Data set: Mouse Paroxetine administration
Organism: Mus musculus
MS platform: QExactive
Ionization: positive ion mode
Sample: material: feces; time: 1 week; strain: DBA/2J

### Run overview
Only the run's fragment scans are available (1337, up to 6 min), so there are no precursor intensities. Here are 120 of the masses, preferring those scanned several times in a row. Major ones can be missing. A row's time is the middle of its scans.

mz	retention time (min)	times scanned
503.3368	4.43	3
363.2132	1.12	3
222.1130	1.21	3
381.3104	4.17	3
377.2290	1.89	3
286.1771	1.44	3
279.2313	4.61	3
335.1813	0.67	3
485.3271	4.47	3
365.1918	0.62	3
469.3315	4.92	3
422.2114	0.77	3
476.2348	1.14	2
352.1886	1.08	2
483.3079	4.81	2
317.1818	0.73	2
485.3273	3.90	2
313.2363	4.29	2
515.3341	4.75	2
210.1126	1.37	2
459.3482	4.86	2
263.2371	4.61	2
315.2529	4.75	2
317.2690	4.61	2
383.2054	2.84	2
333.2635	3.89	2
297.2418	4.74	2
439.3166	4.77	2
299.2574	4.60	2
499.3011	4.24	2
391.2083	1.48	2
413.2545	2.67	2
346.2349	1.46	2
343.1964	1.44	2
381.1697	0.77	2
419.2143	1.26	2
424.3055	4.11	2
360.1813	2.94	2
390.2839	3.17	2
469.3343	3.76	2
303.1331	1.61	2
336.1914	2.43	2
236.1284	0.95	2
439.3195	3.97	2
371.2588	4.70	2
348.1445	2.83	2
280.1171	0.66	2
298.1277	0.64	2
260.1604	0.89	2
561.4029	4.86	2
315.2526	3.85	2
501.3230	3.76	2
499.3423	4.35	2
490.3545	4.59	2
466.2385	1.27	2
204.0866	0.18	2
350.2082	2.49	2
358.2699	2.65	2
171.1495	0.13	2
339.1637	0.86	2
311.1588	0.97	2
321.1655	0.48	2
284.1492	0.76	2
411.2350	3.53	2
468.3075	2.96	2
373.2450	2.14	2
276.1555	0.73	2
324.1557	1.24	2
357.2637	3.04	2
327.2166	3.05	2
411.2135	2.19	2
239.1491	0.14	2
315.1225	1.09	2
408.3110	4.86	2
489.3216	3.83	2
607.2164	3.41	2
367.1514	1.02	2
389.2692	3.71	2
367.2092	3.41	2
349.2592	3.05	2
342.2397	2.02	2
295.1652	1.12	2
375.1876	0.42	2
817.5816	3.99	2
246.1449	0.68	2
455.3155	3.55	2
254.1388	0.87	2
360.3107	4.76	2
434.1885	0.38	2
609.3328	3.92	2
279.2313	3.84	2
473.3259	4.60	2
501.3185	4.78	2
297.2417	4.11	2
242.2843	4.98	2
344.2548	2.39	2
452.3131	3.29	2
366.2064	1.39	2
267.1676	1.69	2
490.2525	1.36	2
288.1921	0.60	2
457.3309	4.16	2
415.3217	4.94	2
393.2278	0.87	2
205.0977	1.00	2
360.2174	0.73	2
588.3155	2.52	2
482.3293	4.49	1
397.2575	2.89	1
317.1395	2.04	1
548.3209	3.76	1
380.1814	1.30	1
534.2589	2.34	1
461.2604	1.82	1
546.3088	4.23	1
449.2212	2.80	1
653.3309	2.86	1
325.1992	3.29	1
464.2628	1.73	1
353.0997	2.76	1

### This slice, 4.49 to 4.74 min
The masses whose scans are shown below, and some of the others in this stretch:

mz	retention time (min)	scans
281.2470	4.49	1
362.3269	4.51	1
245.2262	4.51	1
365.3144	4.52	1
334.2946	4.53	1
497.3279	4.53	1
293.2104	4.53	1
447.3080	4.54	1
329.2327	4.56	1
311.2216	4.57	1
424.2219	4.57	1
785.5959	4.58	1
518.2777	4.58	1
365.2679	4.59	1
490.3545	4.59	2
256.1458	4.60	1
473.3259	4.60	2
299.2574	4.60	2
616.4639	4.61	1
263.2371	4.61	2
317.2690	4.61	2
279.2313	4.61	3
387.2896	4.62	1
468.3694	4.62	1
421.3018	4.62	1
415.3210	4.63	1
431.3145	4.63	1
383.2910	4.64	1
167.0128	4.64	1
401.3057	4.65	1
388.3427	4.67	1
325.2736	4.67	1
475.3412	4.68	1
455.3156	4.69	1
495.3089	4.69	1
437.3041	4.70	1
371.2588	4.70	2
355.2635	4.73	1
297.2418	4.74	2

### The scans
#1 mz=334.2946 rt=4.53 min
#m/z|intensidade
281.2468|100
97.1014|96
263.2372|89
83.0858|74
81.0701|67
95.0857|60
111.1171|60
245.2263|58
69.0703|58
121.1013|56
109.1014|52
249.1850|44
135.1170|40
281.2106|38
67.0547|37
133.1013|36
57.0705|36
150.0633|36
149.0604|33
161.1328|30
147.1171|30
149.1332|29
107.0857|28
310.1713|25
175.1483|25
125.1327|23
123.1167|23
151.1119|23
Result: [M+NH4]+ of C18H36O4; probably 9,10-Dihydroxystearic acid, CCCCCCCCC(O)C(O)CCCCCCCC(=O)O or a near isomer. (p = 0.88).
Peak formulas, by exact mass:
- 281.2468 C18H33O2+
- 263.2372 C18H31O+
- 245.2263 C18H29+
- 175.1483 C13H19+
- 161.1328 C12H17+
- 151.1119 C10H15O+
- 149.1332 C11H17+
- 147.1171 C11H15+
- 135.1170 C10H15+
- 133.1013 C10H13+
- 125.1327 C9H17+
- 123.1167 C9H15+
- 121.1013 C9H13+
- 111.1171 C8H15+
- 109.1014 C8H13+
- 107.0857 C8H11+
- 97.1014 C7H13+
- 95.0857 C7H11+
- 83.0858 C6H11+
- 81.0701 C6H9+
- 69.0703 C5H9+
- 67.0547 C5H7+
- 57.0705 C4H9+
Ranked candidates for C18H36O4 [M+NH4]+:
- 0.47 9,10-Dihydroxystearic acid, CCCCCCCCC(O)C(O)CCCCCCCC(=O)O
- 0.05 9,18-dihydroxyoctadecanoic acid, O=C(O)CCCCCCCC(O)CCCCCCCCCO
- 0.04 10,11-dihydroxy stearic acid, CCCCCCCC(O)C(O)CCCCCCCCC(=O)O
- 0.04 10,18-dihydroxyoctadecanoic acid, O=C(O)CCCCCCCCC(O)CCCCCCCCO
- 0.03 8,10-dihydroxyoctadecanoic acid, CCCCCCCCC(O)CC(O)CCCCCCC(=O)O
- 0.37 something else

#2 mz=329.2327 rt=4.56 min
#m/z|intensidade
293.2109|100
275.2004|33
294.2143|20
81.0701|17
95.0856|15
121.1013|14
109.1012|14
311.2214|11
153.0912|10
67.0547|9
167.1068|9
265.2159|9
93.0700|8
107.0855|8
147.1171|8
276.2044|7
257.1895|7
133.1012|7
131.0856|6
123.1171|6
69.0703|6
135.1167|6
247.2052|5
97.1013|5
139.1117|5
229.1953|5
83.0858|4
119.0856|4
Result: Composition C18H33O5+; not identified further. (p = 1.00). Likely class: Fatty Acyls.
Peak formulas, by exact mass:
- 311.2214 C18H31O4+
- 293.2109 C18H29O3+
- 275.2004 C18H27O2+
- 265.2159 C17H29O2+
- 257.1895 C18H25O+
- 247.2052 C17H27O+
- 229.1953 C17H25+
- 167.1068 C10H15O2+
- 153.0912 C9H13O2+
- 147.1171 C11H15+
- 139.1117 C9H15O+
- 135.1167 C10H15+
- 133.1012 C10H13+
- 131.0856 C10H11+
- 123.1171 C9H15+
- 121.1013 C9H13+
- 119.0856 C9H11+
- 109.1012 C8H13+
- 107.0855 C8H11+
- 97.1013 C7H13+
- 95.0856 C7H11+
- 93.0700 C7H9+
- 83.0858 C6H11+
- 81.0701 C6H9+
- 69.0703 C5H9+
- 67.0547 C5H7+

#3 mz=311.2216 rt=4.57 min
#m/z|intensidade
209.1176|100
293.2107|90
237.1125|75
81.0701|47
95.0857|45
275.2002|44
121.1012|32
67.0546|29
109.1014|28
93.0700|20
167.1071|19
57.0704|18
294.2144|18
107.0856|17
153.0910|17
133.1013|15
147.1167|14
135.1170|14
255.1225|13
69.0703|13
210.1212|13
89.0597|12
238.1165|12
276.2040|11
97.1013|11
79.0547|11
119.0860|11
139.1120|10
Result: Composition C18H31O4+; not identified further. (p = 1.00).
Peak formulas, by exact mass:
- 293.2107 C18H29O3+
- 275.2002 C18H27O2+
- 209.1176 C12H17O3+
- 167.1071 C10H15O2+
- 153.0910 C9H13O2+
- 147.1167 C11H15+
- 139.1120 C9H15O+
- 135.1170 C10H15+
- 133.1013 C10H13+
- 121.1012 C9H13+
- 119.0860 C9H11+
- 109.1014 C8H13+
- 107.0856 C8H11+
- 97.1013 C7H13+
- 95.0857 C7H11+
- 93.0700 C7H9+
- 81.0701 C6H9+
- 79.0547 C6H7+
- 69.0703 C5H9+
- 67.0546 C5H7+
- 57.0704 C4H9+

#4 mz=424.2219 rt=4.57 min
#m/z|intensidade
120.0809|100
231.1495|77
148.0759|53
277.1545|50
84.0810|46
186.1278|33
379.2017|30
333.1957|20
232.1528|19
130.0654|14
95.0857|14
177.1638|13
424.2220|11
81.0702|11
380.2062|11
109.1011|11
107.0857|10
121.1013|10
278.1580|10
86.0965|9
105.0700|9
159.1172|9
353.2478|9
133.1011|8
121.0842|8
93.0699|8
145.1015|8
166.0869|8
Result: Losses from the precursor: CH3NO to 379.2017. Low-mass fragments fit 159.1172 C12H15+, 145.1015 C11H13+, 133.1011 C10H13+, 130.0654 C9H8N+, 121.1013 C9H13+, 109.1011 C8H13+, 107.0857 C8H11+, 105.0700 C8H9+, 95.0857 C7H11+, 93.0699 C7H9+, 86.0965 C5H12N+, 84.0810 C5H10N+, 81.0702 C6H9+. Ranked ion formulas (unconfirmed): C24H30N3O4+, score 0.33. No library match.

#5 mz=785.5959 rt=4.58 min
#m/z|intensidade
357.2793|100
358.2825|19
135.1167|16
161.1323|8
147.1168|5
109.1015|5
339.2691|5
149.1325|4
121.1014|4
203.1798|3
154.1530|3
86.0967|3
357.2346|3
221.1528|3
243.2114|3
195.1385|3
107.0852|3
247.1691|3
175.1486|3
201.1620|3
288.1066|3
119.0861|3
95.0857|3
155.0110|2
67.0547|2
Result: Composition C48H81O8+; not identified further. (p = 1.00).
Peak formulas, by exact mass:
- 357.2793 C24H37O2+
- 339.2691 C24H35O+
- 161.1323 C12H17+
- 149.1325 C11H17+
- 147.1168 C11H15+
- 135.1167 C10H15+
- 121.1014 C9H13+
- 109.1015 C8H13+

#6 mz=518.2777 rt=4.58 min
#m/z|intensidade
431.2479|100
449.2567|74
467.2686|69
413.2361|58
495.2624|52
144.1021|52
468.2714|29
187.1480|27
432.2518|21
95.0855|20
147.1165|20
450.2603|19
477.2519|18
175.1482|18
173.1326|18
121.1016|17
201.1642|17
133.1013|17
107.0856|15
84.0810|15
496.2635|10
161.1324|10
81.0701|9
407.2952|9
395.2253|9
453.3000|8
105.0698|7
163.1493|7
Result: Low-mass fragments fit 173.1326 C13H17+, 163.1493 C12H19+, 161.1324 C12H17+, 133.1013 C10H13+, 121.1016 C9H13+, 107.0856 C8H11+, 105.0698 C8H9+, 95.0855 C7H11+, 84.0810 C5H10N+, 81.0701 C6H9+. Ranked ion formulas (unconfirmed): C25H44NO8S+, score 0.19. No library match.

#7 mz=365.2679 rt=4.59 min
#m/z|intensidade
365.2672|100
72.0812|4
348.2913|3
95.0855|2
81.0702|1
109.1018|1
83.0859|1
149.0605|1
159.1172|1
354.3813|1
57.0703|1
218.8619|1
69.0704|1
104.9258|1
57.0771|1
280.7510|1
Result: Ion formula probably C22H37O4+. This spectrum alone may not be enough to confirm it.

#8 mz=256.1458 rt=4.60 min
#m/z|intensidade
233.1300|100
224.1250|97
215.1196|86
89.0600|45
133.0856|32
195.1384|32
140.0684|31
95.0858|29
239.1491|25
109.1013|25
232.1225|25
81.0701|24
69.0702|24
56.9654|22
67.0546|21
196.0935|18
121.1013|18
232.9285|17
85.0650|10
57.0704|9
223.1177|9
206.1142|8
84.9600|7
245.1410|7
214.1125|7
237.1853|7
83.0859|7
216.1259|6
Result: Low-mass fragments fit 121.1013 C9H13+, 109.1013 C8H13+, 95.0858 C7H11+, 83.0859 C6H11+, 81.0701 C6H9+, 69.0702 C5H9+, 67.0546 C5H7+, 57.0704 C4H9+. Formula: undetermined. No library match.

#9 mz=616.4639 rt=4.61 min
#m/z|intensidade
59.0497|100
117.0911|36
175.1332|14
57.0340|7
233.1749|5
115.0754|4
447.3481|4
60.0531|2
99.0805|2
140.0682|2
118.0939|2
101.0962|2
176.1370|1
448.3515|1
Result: Likely PPG (10), CC(O)COC(C)COC(C)COC(C)COC(C)COC(C)COC(C)COC(C)COC(C)COC(C)CO (C30H62O11, [M+NH4]+). (p = 0.81).
Peak formulas, by exact mass:
- 233.1749 C12H25O4+
- 175.1332 C9H19O3+
- 117.0911 C6H13O2+
- 115.0754 C6H11O2+
- 59.0497 C3H7O+
- 57.0340 C3H5O+
Ranked candidates for C30H62O11 [M+NH4]+:
- 0.81 PPG (10), CC(O)COC(C)COC(C)COC(C)COC(C)COC(C)COC(C)COC(C)COC(C)COC(C)CO
- 0.06 CC(O)COC(C)COC(C)COC(C)COC(C)COCC(C)OCC(C)OCC(C)OCC(C)OCC(C)O
- 0.13 something else

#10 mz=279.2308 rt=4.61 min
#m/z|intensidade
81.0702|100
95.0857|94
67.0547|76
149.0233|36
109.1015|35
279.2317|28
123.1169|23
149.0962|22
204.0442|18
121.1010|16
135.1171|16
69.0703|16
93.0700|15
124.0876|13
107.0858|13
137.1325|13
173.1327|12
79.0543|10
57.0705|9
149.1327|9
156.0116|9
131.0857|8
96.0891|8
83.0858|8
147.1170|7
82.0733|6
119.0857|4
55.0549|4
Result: Composition C18H31O2+; not identified further. (p = 1.00). Likely class: Fatty Acyls.
Peak formulas, by exact mass:
- 279.2317 C18H31O2+ (precursor)
- 149.1327 C11H17+
- 149.0962 C10H13O+
- 147.1170 C11H15+
- 137.1325 C10H17+
- 135.1171 C10H15+
- 131.0857 C10H11+
- 123.1169 C9H15+
- 121.1010 C9H13+
- 119.0857 C9H11+
- 109.1015 C8H13+
- 107.0858 C8H11+
- 95.0857 C7H11+
- 93.0700 C7H9+
- 83.0858 C6H11+
- 81.0702 C6H9+
- 79.0543 C6H7+
- 69.0703 C5H9+
- 67.0547 C5H7+
- 57.0705 C4H9+
- 55.0549 C4H7+

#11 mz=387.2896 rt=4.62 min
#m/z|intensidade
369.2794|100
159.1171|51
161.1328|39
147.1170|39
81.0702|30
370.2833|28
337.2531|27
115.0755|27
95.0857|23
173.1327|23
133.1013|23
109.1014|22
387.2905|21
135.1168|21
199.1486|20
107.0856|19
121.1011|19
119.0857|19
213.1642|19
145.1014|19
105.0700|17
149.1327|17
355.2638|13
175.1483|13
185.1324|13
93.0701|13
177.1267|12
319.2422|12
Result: Composition C25H39O3+; not identified further. (p = 1.00).
Peak formulas, by exact mass:
- 387.2905 C25H39O3+ (precursor)
- 369.2794 C25H37O2+
- 355.2638 C24H35O2+
- 337.2531 C24H33O+
- 319.2422 C24H31+
- 213.1642 C16H21+
- 199.1486 C15H19+
- 185.1324 C14H17+
- 177.1267 C12H17O+
- 175.1483 C13H19+
- 173.1327 C13H17+
- 161.1328 C12H17+
- 159.1171 C12H15+
- 149.1327 C11H17+
- 147.1170 C11H15+
- 145.1014 C11H13+
- 135.1168 C10H15+
- 133.1013 C10H13+
- 121.1011 C9H13+
- 119.0857 C9H11+
- 115.0755 C6H11O2+
- 109.1014 C8H13+
- 107.0856 C8H11+
- 105.0700 C8H9+
- 95.0857 C7H11+
- 93.0701 C7H9+
- 81.0702 C6H9+

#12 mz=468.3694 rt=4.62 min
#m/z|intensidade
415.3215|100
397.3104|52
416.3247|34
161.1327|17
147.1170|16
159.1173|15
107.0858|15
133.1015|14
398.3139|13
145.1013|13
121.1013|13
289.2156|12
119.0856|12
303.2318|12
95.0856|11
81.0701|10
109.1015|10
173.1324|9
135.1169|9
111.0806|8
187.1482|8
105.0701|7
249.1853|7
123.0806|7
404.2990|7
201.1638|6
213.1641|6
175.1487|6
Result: Likely trihydroxycholestanoic acid, CC(CCCC(C)C1CCC2C3C(O)CC4CC(O)CCC4(C)C3CC(O)C12C)C(=O)O (C27H46O5, [M+NH4]+). (p = 0.75).
Peak formulas, by exact mass:
- 415.3215 C27H43O3+
- 397.3104 C27H41O2+
- 249.1853 C16H25O2+
- 213.1641 C16H21+
- 201.1638 C15H21+
- 187.1482 C14H19+
- 175.1487 C13H19+
- 173.1324 C13H17+
- 161.1327 C12H17+
- 159.1173 C12H15+
- 147.1170 C11H15+
- 145.1013 C11H13+
- 135.1169 C10H15+
- 133.1015 C10H13+
- 123.0806 C8H11O+
- 121.1013 C9H13+
- 119.0856 C9H11+
- 111.0806 C7H11O+
- 109.1015 C8H13+
- 107.0858 C8H11+
- 105.0701 C8H9+
- 95.0856 C7H11+
- 81.0701 C6H9+
Ranked candidates for C27H46O5 [M+NH4]+:
- 0.75 trihydroxycholestanoic acid, CC(CCCC(C)C1CCC2C3C(O)CC4CC(O)CCC4(C)C3CC(O)C12C)C(=O)O
- 0.03 CC(CCCC(C)C1CC(O)C2C3C(O)CC4CC(O)CCC4(C)C3CCC12C)C(=O)O
- 0.22 something else

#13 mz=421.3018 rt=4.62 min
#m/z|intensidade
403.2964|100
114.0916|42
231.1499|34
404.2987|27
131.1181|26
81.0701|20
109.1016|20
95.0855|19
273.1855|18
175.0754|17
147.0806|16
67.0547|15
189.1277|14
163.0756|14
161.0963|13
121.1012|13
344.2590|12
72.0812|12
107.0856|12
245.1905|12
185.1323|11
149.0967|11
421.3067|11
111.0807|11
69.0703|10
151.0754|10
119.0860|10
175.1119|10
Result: Ion C24H41N2O4+, likely [M+H]+ of C24H40N2O4; structure open. (p = 0.81).
Peak formulas, by exact mass:
- 421.3067 C24H41N2O4+ (precursor)
- 403.2964 C24H39N2O3+
- 344.2590 C22H34NO2+
- 273.1855 C18H25O2+
- 245.1905 C17H25O+
- 231.1499 C14H19N2O+
- 189.1277 C13H17O+
- 185.1323 C14H17+
- 175.1119 C12H15O+
- 175.0754 C11H11O2+
- 163.0756 C10H11O2+
- 161.0963 C11H13O+
- 151.0754 C9H11O2+
- 149.0967 C10H13O+
- 147.0806 C10H11O+
- 131.1181 C6H15N2O+
- 121.1012 C9H13+
- 119.0860 C9H11+
- 114.0916 C6H12NO+
- 111.0807 C7H11O+
- 109.1016 C8H13+
- 107.0856 C8H11+
- 95.0855 C7H11+
- 81.0701 C6H9+
- 72.0812 C4H10N+
- 69.0703 C5H9+
- 67.0547 C5H7+

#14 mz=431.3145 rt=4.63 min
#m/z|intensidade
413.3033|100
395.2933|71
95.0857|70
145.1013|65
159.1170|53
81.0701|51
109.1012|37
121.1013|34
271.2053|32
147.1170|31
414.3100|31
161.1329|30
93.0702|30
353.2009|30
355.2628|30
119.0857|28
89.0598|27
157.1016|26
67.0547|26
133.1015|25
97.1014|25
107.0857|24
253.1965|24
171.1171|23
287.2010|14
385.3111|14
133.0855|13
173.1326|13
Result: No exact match. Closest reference: Deoxycholic acid, CC(CCC(=O)O)C1CCC2C3CCC4CC(O)CCC4(C)C3CC(O)C12C ([M+H-H2O]+ 375.2894), shifted by +56.0262 (+C3H4O). That gives C27H43O4+. Treat the relationship as a lead only.
Peak formulas, by exact mass:
- 413.3033 C27H41O3+
- 395.2933 C27H39O2+
- 271.2053 C19H27O+
- 173.1326 C13H17+
- 171.1171 C13H15+
- 161.1329 C12H17+
- 159.1170 C12H15+
- 157.1016 C12H13+
- 147.1170 C11H15+
- 145.1013 C11H13+
- 133.1015 C10H13+
- 121.1013 C9H13+
- 119.0857 C9H11+
- 109.1012 C8H13+
- 107.0857 C8H11+
- 95.0857 C7H11+
- 93.0702 C7H9+
- 81.0701 C6H9+
- 67.0547 C5H7+

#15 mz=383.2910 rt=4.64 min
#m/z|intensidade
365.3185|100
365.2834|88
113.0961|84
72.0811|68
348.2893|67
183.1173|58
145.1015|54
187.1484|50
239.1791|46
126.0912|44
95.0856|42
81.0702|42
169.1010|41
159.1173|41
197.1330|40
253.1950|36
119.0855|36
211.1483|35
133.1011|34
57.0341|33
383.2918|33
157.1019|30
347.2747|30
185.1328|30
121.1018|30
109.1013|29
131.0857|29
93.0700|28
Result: Ion formula probably C26H39O2+. This ion alone may not settle the call. (p = 0.60).
Peak formulas, by exact mass:
- 383.2918 C26H39O2+ (precursor)
- 365.2834 C26H37O+
- 347.2747 C26H35+
- 253.1950 C19H25+
- 239.1791 C18H23+
- 211.1483 C16H19+
- 197.1330 C15H17+
- 187.1484 C14H19+
- 185.1328 C14H17+
- 183.1173 C14H15+
- 169.1010 C13H13+
- 159.1173 C12H15+
- 157.1019 C12H13+
- 145.1015 C11H13+
- 133.1011 C10H13+
- 131.0857 C10H11+
- 121.1018 C9H13+
- 119.0855 C9H11+
- 113.0961 C7H13O+
- 109.1013 C8H13+
- 95.0856 C7H11+
- 93.0700 C7H9+
- 81.0702 C6H9+
- 57.0341 C3H5O+

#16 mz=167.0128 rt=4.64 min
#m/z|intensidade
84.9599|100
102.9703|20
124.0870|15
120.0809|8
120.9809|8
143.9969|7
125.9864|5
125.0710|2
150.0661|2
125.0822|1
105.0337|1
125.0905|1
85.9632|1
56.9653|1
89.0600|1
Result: Reads as calcium adduct ion (CaC5H7N2O2+). (p = 0.86)

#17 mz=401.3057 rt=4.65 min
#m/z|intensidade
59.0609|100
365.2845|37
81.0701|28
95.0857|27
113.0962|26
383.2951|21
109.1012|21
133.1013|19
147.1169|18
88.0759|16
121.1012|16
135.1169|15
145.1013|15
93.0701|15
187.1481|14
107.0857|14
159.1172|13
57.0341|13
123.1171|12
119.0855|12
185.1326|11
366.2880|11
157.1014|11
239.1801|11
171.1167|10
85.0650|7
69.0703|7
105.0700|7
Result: Ion C26H41O3+, likely [M+H]+ of C26H40O3; structure open. (p = 0.76).
Peak formulas, by exact mass:
- 383.2951 C26H39O2+
- 365.2845 C26H37O+
- 239.1801 C18H23+
- 187.1481 C14H19+
- 185.1326 C14H17+
- 171.1167 C13H15+
- 159.1172 C12H15+
- 157.1014 C12H13+
- 147.1169 C11H15+
- 145.1013 C11H13+
- 135.1169 C10H15+
- 133.1013 C10H13+
- 123.1171 C9H15+
- 121.1012 C9H13+
- 119.0855 C9H11+
- 113.0962 C7H13O+
- 109.1012 C8H13+
- 107.0857 C8H11+
- 105.0700 C8H9+
- 95.0857 C7H11+
- 93.0701 C7H9+
- 85.0650 C5H9O+
- 81.0701 C6H9+
- 69.0703 C5H9+
- 57.0341 C3H5O+
Ranked candidates for C26H40O3 [M+H]+:
- 0.46 Inecalcitol, CC(CC#CC(C)(C)O)C1CCC2C(=CC=C3CC(O)CC(O)C3)CCCC21C
- 0.54 something else

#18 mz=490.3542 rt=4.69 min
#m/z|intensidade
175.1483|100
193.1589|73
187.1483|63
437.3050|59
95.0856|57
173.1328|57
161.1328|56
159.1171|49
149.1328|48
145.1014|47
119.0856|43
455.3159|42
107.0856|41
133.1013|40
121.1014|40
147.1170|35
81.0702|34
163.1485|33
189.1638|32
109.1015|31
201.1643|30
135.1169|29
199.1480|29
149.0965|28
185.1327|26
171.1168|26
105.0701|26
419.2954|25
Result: Ion C29H48NO5+, likely [M+NH4]+ of C29H44O5; structure open. (p = 0.97).
Peak formulas, by exact mass:
- 455.3159 C29H43O4+
- 437.3050 C29H41O3+
- 419.2954 C29H39O2+
- 201.1643 C15H21+
- 199.1480 C15H19+
- 193.1589 C13H21O+
- 189.1638 C14H21+
- 187.1483 C14H19+
- 185.1327 C14H17+
- 175.1483 C13H19+
- 173.1328 C13H17+
- 171.1168 C13H15+
- 163.1485 C12H19+
- 161.1328 C12H17+
- 159.1171 C12H15+
- 149.1328 C11H17+
- 149.0965 C10H13O+
- 147.1170 C11H15+
- 145.1014 C11H13+
- 135.1169 C10H15+
- 133.1013 C10H13+
- 121.1014 C9H13+
- 119.0856 C9H11+
- 109.1015 C8H13+
- 107.0856 C8H11+
- 105.0701 C8H9+
- 95.0856 C7H11+
- 81.0702 C6H9+

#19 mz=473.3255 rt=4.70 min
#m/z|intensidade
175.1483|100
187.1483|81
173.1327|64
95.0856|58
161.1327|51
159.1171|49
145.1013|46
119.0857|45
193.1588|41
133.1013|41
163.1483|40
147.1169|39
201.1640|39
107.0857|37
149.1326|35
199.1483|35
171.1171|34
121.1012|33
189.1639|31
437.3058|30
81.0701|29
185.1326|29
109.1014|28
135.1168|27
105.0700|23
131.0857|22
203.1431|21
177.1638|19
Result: Comes out with scan 12, and the two masses fit one molecule, C27H46O5, as [M+NH4]+ there and [M+Na]+ here. Tentatively trihydroxycholestanoic acid, CC(CCCC(C)C1CCC2C3C(O)CC4CC(O)CCC4(C)C3CC(O)C12C)C(=O)O (C27H46O5, [M+Na]+). This ion alone may not settle the call. (p = 0.65).
Peak formulas, by exact mass:
- 203.1431 C14H19O+
- 201.1640 C15H21+
- 199.1483 C15H19+
- 193.1588 C13H21O+
- 189.1639 C14H21+
- 187.1483 C14H19+
- 185.1326 C14H17+
- 177.1638 C13H21+
- 175.1483 C13H19+
- 173.1327 C13H17+
- 171.1171 C13H15+
- 163.1483 C12H19+
- 161.1327 C12H17+
- 159.1171 C12H15+
- 149.1326 C11H17+
- 147.1169 C11H15+
- 145.1013 C11H13+
- 135.1168 C10H15+
- 133.1013 C10H13+
- 131.0857 C10H11+
- 121.1012 C9H13+
- 119.0857 C9H11+
- 109.1014 C8H13+
- 107.0857 C8H11+
- 105.0700 C8H9+
- 95.0856 C7H11+
- 81.0701 C6H9+

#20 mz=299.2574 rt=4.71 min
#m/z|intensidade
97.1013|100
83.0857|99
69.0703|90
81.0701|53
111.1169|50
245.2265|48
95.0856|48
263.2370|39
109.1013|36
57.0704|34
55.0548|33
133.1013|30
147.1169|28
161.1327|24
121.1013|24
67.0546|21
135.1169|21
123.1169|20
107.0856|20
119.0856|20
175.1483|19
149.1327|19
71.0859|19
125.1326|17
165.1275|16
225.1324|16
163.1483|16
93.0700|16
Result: Elutes with scan 1, and the two masses fit one molecule, C18H36O4, as [M+NH4]+ there and [M+H-H2O]+ here. That would make the ion C18H35O3+.
Peak formulas, by exact mass:
- 263.2370 C18H31O+
- 245.2265 C18H29+
- 163.1483 C12H19+
- 161.1327 C12H17+
- 149.1327 C11H17+
- 147.1169 C11H15+
- 135.1169 C10H15+
- 133.1013 C10H13+
- 125.1326 C9H17+
- 123.1169 C9H15+
- 121.1013 C9H13+
- 119.0856 C9H11+
- 111.1169 C8H15+
- 109.1013 C8H13+
- 107.0856 C8H11+
- 97.1013 C7H13+
- 95.0856 C7H11+
- 93.0700 C7H9+
- 83.0857 C6H11+
- 81.0701 C6H9+
- 71.0859 C5H11+
- 69.0703 C5H9+
- 67.0546 C5H7+
- 57.0704 C4H9+
- 55.0548 C4H7+

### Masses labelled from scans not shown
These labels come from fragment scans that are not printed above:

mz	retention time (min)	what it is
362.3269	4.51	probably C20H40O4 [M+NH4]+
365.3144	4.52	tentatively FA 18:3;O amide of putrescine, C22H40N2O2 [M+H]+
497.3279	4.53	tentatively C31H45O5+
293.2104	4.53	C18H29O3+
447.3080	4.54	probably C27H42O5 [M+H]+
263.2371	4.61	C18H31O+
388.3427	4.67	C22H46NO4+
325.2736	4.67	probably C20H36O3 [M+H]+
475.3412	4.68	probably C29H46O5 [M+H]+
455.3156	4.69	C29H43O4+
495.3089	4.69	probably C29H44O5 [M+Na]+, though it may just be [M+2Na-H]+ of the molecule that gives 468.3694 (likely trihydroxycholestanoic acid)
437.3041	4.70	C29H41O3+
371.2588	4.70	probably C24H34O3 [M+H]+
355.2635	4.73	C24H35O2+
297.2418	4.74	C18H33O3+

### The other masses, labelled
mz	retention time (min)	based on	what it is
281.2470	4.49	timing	probably [M+H-2H2O]+ of the molecule that gives 334.2946 (likely 9,10-Dihydroxystearic acid or an isomer)
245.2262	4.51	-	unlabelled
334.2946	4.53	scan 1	likely 9,10-Dihydroxystearic acid or an isomer, C18H36O4 [M+NH4]+
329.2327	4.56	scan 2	C18H33O5+
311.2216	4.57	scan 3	C18H31O4+
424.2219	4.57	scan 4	unlabelled
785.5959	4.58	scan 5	C48H81O8+
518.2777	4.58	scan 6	unlabelled
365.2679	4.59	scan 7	tentatively C22H37O4+
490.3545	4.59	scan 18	probably C29H44O5 [M+NH4]+
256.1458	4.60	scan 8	unlabelled
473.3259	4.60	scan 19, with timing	probably [M+Na]+ of the molecule that gives 468.3694 (likely trihydroxycholestanoic acid)
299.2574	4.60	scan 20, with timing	probably [M+H-H2O]+ of the molecule that gives 334.2946 (likely 9,10-Dihydroxystearic acid or an isomer)
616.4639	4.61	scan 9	likely PPG (10), C30H62O11 [M+NH4]+, usually a lab contaminant
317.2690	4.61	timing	probably [M+H]+ of the molecule that gives 334.2946 (likely 9,10-Dihydroxystearic acid or an isomer)
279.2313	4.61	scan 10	C18H31O2+
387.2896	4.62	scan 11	C25H39O3+
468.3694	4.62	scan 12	likely trihydroxycholestanoic acid, C27H46O5 [M+NH4]+
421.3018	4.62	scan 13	probably C24H40N2O4 [M+H]+
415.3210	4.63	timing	probably [M+H-2H2O]+ of the molecule that gives 468.3694 (likely trihydroxycholestanoic acid)
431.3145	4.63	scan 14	C27H43O4+
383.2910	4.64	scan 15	tentatively C26H39O2+
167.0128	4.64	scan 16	probably a calcium adduct ion
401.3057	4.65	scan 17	probably C26H40O3 [M+H]+

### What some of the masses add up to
- At 4.53 min, 4 masses probably come from one molecule, likely 9,10-Dihydroxystearic acid or an isomer (C18H36O4): 334.2946 [M+NH4]+, 317.2690 [M+H]+, 299.2574 [M+H-H2O]+ and 281.2470 [M+H-2H2O]+.
- At 4.62 min, 3 masses probably come from one molecule, likely trihydroxycholestanoic acid (C27H46O5): 468.3694 [M+NH4]+, 473.3259 [M+Na]+ and 415.3210 [M+H-2H2O]+.